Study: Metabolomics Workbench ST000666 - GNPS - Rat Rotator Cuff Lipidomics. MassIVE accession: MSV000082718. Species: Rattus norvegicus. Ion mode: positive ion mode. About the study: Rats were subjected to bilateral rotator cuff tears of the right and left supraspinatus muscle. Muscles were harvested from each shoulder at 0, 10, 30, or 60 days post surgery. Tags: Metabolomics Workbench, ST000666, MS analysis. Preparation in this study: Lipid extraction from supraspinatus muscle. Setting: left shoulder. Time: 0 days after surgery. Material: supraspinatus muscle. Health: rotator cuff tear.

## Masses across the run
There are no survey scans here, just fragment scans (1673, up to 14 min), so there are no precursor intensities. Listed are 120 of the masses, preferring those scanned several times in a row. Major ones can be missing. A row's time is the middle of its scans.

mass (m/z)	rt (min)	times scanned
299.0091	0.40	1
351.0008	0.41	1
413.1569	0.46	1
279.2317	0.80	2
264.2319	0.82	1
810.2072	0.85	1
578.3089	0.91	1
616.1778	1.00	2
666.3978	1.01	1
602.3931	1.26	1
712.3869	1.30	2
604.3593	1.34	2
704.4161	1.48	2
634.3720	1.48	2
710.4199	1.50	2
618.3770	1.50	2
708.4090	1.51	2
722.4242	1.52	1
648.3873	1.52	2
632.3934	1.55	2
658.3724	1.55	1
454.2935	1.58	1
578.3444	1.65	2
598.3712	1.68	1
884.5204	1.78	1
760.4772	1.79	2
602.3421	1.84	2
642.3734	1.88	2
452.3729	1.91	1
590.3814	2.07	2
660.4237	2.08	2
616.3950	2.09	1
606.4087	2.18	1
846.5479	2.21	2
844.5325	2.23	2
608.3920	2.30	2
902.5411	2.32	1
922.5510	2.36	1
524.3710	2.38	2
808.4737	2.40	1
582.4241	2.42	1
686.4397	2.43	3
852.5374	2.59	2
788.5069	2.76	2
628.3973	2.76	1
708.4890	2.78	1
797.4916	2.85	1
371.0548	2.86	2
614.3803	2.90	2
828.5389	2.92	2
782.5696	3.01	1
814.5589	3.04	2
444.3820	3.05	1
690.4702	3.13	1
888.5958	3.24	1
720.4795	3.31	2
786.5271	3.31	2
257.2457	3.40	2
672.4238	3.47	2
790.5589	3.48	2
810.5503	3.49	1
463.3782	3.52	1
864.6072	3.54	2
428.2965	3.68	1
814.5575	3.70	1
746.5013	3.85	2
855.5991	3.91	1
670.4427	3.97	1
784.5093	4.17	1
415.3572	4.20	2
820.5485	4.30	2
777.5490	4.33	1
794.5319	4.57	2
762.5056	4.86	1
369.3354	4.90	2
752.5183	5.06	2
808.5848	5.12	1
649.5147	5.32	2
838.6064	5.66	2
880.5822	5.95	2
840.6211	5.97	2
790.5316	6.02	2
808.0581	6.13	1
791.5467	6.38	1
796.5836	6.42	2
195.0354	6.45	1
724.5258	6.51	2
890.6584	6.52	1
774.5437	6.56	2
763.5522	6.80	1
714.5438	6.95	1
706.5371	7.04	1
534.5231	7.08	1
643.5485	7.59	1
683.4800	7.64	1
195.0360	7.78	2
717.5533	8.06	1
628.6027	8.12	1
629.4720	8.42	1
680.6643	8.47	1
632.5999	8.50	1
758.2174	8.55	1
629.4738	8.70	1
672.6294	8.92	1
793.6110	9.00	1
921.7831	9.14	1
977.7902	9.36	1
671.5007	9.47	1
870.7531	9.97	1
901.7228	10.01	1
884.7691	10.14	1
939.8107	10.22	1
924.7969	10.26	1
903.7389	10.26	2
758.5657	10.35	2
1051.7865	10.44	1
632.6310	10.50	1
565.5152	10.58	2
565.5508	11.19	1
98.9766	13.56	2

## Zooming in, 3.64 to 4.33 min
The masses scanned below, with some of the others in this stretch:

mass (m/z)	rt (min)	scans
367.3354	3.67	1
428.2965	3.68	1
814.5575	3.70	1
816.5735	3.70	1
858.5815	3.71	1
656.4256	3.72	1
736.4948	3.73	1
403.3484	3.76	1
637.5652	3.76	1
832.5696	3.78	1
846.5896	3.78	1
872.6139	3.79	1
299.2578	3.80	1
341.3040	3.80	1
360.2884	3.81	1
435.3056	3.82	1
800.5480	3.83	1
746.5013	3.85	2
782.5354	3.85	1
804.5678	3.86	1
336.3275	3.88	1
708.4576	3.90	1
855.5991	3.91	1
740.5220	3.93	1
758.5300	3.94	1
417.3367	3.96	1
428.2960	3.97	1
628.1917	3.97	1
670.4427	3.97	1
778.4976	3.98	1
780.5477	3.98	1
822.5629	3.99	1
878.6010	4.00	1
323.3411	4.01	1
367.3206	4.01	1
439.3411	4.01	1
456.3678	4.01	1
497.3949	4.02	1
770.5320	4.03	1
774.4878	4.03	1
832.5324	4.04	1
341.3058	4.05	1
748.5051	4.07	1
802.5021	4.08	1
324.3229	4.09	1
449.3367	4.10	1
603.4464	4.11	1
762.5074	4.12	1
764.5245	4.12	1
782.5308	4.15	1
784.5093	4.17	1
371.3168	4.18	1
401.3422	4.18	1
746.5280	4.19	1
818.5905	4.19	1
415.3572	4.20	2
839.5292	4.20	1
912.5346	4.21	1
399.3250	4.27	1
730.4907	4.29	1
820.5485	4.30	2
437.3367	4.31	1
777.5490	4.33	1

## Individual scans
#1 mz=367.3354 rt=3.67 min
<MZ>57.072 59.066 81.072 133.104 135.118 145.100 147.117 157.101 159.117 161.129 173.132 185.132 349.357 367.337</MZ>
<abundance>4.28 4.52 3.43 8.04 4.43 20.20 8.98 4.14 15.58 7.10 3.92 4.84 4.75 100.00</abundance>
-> The ion is C27H43+.

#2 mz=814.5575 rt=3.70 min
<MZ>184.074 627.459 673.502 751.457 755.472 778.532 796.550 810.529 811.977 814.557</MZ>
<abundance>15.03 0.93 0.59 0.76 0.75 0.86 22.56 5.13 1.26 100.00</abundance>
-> Tentative composition C44H81NO10P+. Likely class: Glycerophospholipids.
Peak formulas, by exact mass: 627.459 C32H68O9P+; 796.550 C44H79NO9P+ loss of H2O; 814.557 C44H81NO10P+ precursor

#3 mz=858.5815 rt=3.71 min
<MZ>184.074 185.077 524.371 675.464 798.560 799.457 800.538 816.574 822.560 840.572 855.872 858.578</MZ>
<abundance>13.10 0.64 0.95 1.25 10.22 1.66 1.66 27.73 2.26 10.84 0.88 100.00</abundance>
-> Precursor loses H2O to 840.572, C2H2O to 816.574, C2H4O2 to 798.560.

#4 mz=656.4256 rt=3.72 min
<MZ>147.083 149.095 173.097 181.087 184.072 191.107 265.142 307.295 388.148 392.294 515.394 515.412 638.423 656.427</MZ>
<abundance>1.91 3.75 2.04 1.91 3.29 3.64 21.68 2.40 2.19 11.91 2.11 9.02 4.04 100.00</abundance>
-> Tentative composition C35H63NO8P+.

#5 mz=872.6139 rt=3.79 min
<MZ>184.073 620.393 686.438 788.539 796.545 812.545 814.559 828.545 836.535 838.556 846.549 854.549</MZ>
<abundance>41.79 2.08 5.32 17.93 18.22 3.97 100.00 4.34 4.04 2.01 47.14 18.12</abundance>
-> Tentative composition C51H87NO8P+.

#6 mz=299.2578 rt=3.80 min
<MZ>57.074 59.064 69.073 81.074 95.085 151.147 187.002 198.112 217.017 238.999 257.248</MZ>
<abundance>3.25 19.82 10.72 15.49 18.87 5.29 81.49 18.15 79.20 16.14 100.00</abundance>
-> Precursor loses C2H2O to 257.248. Low-mass fragments fit 95.085 C7H11+.

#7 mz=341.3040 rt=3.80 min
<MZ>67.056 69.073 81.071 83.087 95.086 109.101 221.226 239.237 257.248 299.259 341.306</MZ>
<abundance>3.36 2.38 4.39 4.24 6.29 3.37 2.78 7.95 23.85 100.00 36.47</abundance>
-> Tentative composition C21H41O3+. This ion alone may not settle the call.
Peak formulas, by exact mass: 95.086 C7H11+; 239.237 C16H31O+; 257.248 C16H33O2+ loss of C5H8O; 299.259 C18H35O3+ loss of C3H6; 341.306 C21H41O3+ precursor

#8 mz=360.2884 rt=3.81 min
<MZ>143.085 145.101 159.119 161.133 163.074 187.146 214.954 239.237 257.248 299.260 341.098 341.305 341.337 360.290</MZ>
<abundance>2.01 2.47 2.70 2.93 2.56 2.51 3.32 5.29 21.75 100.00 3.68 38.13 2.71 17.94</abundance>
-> Tentative composition C23H38NO2+.
Possible structures for C23H37NO2 [M+H]+ (probability): CC(=O)C1C(N(C)C)CC2C3CC=C4CC(O)CCC4(C)C3CCC21C, p=22%; none of these, p=78%
Peak formulas, by exact mass: 239.237 C16H31O+; 257.248 C16H33O2+; 299.260 C21H33N+•; 360.290 C23H38NO2+ precursor

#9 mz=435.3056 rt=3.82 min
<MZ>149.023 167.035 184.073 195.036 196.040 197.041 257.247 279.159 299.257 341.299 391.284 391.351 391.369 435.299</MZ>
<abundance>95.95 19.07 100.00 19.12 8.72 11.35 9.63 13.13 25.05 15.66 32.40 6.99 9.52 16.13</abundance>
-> Formula candidates: C24H44NaO5+, score 0.18.

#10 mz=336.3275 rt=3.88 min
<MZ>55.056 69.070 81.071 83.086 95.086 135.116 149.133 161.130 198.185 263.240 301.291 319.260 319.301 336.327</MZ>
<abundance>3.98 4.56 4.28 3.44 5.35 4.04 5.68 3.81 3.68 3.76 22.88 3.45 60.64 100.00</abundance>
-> Tentative composition C22H42NO+. A better scan would help confirm this.
Peak formulas, by exact mass: 69.070 C5H9+; 83.086 C6H11+; 95.086 C7H11+; 135.116 C10H15+; 149.133 C11H17+; 198.185 C12H24NO+; 301.291 C22H37+ loss of H2O + NH3; 319.301 C22H39O+ loss of NH3; 336.327 C22H42NO+ precursor

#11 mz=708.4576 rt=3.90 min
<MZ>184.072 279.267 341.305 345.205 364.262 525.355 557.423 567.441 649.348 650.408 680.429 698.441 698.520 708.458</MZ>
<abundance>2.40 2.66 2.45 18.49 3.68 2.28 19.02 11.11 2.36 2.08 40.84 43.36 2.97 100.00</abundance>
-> Tentative composition C39H67NO8P+.
Peak formulas, by exact mass: 341.305 C21H41O3+; 567.441 C37H59O4+; 680.429 C37H63NO8P+ loss of C2H4; 708.458 C39H67NO8P+ precursor

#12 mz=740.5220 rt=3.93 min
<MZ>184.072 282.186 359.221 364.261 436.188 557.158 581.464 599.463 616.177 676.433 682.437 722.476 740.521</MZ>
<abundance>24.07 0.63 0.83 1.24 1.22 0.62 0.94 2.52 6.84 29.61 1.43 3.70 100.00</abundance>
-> Tentative composition C41H75NO8P+.

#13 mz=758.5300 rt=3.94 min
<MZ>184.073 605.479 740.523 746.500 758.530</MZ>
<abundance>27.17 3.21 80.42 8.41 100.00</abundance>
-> Tentative composition C41H77NO9P+. This ion alone may not settle the call.
Peak formulas, by exact mass: 740.523 C41H75NO8P+ loss of H2O; 758.530 C41H77NO9P+ precursor

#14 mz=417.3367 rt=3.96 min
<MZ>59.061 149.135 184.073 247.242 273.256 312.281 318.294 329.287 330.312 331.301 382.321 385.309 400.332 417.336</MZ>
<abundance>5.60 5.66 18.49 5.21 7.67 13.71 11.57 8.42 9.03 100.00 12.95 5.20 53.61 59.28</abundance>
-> Tentative composition C27H45O3+.
Possible structures for C27H44O3 [M+H]+ (probability): Calcitriol, C=C1C(=CC=C2CCCC3(C)C2CCC3C(C)CCCC(C)(C)O)CC(O)CC1O, p=34%; Secalciferol, C=C1CCC(O)CC1=CC=C1CCCC2(C)C1CCC2C(C)CCC(O)C(C)(C)O, p=14%; Paricalcitol, CC(C=CC(C)C(C)(C)O)C1CCC2C(=CC=C3CC(O)CC(O)C3)CCCC21C, p=4%; Tacalcitol, C=C1C(=CC=C2CCCC3(C)C2CCC3C(C)CCC(O)C(C)C)CC(O)CC1O, p=3%; none of these, p=45%
Peak formulas, by exact mass: 247.242 C18H31+; 312.281 C23H36+•; 331.301 C23H39O+ loss of C4H6O2; 382.321 C27H42O+•; 385.309 C26H41O2+ loss of CH4O; 400.332 C27H44O2+•; 417.336 C27H45O3+ precursor

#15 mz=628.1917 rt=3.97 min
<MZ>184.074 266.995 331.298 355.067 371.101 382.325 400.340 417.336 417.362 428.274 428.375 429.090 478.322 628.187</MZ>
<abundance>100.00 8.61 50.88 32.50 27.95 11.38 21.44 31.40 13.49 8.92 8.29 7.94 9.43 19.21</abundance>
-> Likely siloxane background ion. A better scan would help confirm this.

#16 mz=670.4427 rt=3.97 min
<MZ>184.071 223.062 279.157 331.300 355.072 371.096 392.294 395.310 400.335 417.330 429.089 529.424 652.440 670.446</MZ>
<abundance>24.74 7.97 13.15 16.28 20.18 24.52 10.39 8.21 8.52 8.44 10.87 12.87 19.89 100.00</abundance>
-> Tentative composition C36H65NO8P+.

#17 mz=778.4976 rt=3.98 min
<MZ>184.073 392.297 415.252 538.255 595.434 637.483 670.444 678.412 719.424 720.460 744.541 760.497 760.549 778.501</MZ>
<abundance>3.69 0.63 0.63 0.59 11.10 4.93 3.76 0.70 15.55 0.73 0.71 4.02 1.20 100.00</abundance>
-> Precursor loses C3H9N to 719.424, C2H8NO4P to 637.483.

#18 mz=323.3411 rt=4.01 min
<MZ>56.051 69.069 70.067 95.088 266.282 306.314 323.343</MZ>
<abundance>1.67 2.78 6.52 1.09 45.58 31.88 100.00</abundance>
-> Tentative composition C21H43N2+.

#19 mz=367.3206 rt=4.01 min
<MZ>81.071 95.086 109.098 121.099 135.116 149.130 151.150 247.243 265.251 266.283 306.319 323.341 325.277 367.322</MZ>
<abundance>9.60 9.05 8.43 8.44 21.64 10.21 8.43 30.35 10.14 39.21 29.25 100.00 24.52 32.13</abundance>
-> Tentative composition C23H43O3+. A better scan would help confirm this.

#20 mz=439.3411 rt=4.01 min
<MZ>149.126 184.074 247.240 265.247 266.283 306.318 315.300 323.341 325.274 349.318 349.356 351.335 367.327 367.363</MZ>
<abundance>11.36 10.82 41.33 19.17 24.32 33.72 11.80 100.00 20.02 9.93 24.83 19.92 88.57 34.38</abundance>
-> The ion is C26H47O5+. A better scan would help confirm this. Some main peaks are unassigned, so the spectrum may be mixed.

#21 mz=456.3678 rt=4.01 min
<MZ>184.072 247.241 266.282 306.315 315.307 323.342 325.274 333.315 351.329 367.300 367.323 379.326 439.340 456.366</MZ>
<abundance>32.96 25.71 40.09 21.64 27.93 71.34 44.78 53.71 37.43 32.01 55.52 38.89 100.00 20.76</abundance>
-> Unknown.

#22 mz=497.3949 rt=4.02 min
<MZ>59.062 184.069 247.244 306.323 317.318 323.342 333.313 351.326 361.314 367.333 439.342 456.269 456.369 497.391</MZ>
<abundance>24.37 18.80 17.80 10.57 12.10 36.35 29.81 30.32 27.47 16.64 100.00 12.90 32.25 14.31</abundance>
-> Formula candidates: C28H53N2O5+, score 0.16.

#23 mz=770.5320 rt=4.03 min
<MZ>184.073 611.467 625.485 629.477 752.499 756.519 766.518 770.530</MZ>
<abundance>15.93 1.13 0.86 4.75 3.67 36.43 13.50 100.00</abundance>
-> Likely the lipid PC 34:4;O (C42H76NO9P, [M+H]+).
Peak formulas, by exact mass: 752.499 C42H73O9P+•; 756.519 C41H75NO9P+ loss of CH2; 770.530 C42H77NO9P+ precursor

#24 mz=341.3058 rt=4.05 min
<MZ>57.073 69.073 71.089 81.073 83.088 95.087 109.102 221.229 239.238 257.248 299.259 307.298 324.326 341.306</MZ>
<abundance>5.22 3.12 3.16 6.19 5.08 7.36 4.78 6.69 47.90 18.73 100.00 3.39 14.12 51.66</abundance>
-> Precursor loses C3H6 to 299.259. Formula candidates: C21H41O3+, score 0.47.

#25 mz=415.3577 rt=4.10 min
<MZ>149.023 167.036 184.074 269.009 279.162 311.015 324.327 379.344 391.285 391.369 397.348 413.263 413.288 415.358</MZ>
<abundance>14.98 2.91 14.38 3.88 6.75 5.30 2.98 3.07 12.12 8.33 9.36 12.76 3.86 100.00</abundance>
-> Precursor loses H2O to 397.348.

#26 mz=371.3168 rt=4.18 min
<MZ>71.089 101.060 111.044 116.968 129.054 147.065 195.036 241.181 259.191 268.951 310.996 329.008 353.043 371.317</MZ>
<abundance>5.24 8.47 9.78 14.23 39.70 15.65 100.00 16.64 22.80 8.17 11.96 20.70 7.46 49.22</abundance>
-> Likely Di(2-ethylhexyl) adipate, CCCCC(CC)COC(=O)CCCCC(=O)OCC(CC)CCCC (C22H42O4, [M+H]+).

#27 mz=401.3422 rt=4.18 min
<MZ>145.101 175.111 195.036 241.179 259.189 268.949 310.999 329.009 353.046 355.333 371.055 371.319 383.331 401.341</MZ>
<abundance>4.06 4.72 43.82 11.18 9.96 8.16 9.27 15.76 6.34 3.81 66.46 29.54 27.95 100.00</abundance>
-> Precursor loses H2O to 383.331. Low-mass fragments fit 145.101 C11H13+.

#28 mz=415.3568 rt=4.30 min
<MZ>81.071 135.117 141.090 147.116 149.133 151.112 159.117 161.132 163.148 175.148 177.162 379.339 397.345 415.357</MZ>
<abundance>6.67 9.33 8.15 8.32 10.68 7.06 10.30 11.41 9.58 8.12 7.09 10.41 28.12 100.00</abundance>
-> The ion is C28H47O2+.
Peak formulas, by exact mass: 81.071 C6H9+; 135.117 C10H15+; 141.090 C8H13O2+; 147.116 C11H15+; 149.133 C11H17+; 151.112 C10H15O+; 159.117 C12H15+; 161.132 C12H17+; 163.148 C12H19+; 175.148 C13H19+; 397.345 C28H45O+ loss of H2O; 415.357 C28H47O2+ precursor

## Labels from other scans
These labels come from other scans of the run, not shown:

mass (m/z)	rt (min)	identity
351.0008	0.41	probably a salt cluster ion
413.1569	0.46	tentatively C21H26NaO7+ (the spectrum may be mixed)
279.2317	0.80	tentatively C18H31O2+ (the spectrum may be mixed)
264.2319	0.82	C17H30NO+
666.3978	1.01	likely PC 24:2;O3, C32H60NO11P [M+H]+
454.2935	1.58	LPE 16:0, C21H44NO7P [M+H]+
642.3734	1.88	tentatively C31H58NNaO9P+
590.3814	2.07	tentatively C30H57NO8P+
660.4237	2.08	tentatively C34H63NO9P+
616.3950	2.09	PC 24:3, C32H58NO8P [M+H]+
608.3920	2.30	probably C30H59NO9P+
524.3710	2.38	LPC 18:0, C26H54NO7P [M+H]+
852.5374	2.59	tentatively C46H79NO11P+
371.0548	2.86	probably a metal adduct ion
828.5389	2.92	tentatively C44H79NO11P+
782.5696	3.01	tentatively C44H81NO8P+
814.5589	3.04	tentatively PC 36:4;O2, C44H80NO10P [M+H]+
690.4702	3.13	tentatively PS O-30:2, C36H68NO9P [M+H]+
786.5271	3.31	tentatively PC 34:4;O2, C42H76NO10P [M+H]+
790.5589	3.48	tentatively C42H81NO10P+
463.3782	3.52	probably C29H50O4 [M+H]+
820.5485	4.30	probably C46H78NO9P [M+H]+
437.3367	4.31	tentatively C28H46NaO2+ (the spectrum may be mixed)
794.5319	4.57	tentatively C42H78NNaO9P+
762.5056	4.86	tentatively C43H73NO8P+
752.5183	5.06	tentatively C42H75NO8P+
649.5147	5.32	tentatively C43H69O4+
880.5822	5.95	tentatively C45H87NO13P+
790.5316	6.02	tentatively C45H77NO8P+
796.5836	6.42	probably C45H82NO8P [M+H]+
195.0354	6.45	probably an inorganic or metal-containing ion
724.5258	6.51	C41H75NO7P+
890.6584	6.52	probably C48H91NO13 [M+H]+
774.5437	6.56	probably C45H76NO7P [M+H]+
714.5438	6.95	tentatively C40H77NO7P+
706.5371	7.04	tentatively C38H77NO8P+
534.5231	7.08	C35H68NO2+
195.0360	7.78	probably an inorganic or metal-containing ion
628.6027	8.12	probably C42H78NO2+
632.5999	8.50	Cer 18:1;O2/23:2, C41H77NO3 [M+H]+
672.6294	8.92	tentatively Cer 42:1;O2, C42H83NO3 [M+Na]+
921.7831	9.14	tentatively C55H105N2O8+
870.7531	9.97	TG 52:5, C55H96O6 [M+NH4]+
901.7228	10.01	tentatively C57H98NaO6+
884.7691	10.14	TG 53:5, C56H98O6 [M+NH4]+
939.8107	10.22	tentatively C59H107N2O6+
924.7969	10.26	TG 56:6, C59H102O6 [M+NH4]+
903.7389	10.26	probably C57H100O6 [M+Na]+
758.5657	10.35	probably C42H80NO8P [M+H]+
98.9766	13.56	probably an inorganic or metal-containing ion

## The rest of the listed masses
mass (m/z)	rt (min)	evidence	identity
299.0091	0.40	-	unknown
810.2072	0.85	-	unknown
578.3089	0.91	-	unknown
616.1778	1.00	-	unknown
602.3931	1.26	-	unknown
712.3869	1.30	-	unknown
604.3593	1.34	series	likely a PEG-type polymer or detergent, in a series 44.026 Da apart in neutral mass
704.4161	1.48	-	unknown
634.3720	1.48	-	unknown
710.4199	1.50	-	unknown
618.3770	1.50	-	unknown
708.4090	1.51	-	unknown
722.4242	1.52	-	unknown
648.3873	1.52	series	likely a PEG-type polymer or detergent, in a series 44.026 Da apart in neutral mass
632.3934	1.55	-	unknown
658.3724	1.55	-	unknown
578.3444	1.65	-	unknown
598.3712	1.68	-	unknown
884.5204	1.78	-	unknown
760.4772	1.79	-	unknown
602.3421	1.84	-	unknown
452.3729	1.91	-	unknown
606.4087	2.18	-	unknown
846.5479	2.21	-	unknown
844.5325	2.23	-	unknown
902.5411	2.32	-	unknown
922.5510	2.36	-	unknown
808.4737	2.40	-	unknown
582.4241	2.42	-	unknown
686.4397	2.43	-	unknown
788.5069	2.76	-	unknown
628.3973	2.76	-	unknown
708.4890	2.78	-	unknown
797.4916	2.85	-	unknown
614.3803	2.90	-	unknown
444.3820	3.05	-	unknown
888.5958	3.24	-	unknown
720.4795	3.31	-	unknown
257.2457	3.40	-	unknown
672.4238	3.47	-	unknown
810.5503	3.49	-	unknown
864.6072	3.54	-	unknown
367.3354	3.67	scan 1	probably C27H43+
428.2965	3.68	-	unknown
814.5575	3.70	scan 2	tentatively C44H81NO10P+
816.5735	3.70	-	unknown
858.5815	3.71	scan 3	unknown
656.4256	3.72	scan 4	tentatively C35H63NO8P+
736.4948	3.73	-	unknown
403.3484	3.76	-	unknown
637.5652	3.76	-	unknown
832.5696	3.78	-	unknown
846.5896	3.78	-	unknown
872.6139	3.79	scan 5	tentatively C51H87NO8P+
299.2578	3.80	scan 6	unknown
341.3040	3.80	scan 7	tentatively C21H41O3+
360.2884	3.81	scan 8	tentatively C23H38NO2+
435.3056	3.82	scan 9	unknown
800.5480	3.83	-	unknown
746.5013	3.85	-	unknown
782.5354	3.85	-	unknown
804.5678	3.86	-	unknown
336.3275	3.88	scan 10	tentatively C22H42NO+
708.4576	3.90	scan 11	tentatively C39H67NO8P+
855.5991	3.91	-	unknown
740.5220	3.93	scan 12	tentatively C41H75NO8P+
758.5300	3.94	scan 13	tentatively C41H77NO9P+
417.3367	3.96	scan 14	tentatively C27H45O3+
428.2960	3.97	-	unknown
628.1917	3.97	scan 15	probably a siloxane background ion
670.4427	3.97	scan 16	tentatively C36H65NO8P+
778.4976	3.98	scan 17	unknown
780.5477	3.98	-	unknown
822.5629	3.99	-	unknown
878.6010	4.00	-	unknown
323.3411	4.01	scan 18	tentatively C21H43N2+
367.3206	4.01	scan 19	tentatively C23H43O3+
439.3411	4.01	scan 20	probably C26H47O5+ (the spectrum may be mixed)
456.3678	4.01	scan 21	unknown
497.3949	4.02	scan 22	unknown
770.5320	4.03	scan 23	likely PC 34:4;O, C42H76NO9P [M+H]+
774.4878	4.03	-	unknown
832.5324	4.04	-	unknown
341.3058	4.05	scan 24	unknown
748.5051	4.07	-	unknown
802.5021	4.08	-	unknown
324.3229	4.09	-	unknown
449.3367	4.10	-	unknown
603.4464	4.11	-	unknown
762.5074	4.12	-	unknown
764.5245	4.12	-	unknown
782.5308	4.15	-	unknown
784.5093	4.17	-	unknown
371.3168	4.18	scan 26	likely Di(2-ethylhexyl) adipate, C22H42O4 [M+H]+, usually a lab contaminant
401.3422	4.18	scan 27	unknown
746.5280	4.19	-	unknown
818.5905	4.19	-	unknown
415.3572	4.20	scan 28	C28H47O2+
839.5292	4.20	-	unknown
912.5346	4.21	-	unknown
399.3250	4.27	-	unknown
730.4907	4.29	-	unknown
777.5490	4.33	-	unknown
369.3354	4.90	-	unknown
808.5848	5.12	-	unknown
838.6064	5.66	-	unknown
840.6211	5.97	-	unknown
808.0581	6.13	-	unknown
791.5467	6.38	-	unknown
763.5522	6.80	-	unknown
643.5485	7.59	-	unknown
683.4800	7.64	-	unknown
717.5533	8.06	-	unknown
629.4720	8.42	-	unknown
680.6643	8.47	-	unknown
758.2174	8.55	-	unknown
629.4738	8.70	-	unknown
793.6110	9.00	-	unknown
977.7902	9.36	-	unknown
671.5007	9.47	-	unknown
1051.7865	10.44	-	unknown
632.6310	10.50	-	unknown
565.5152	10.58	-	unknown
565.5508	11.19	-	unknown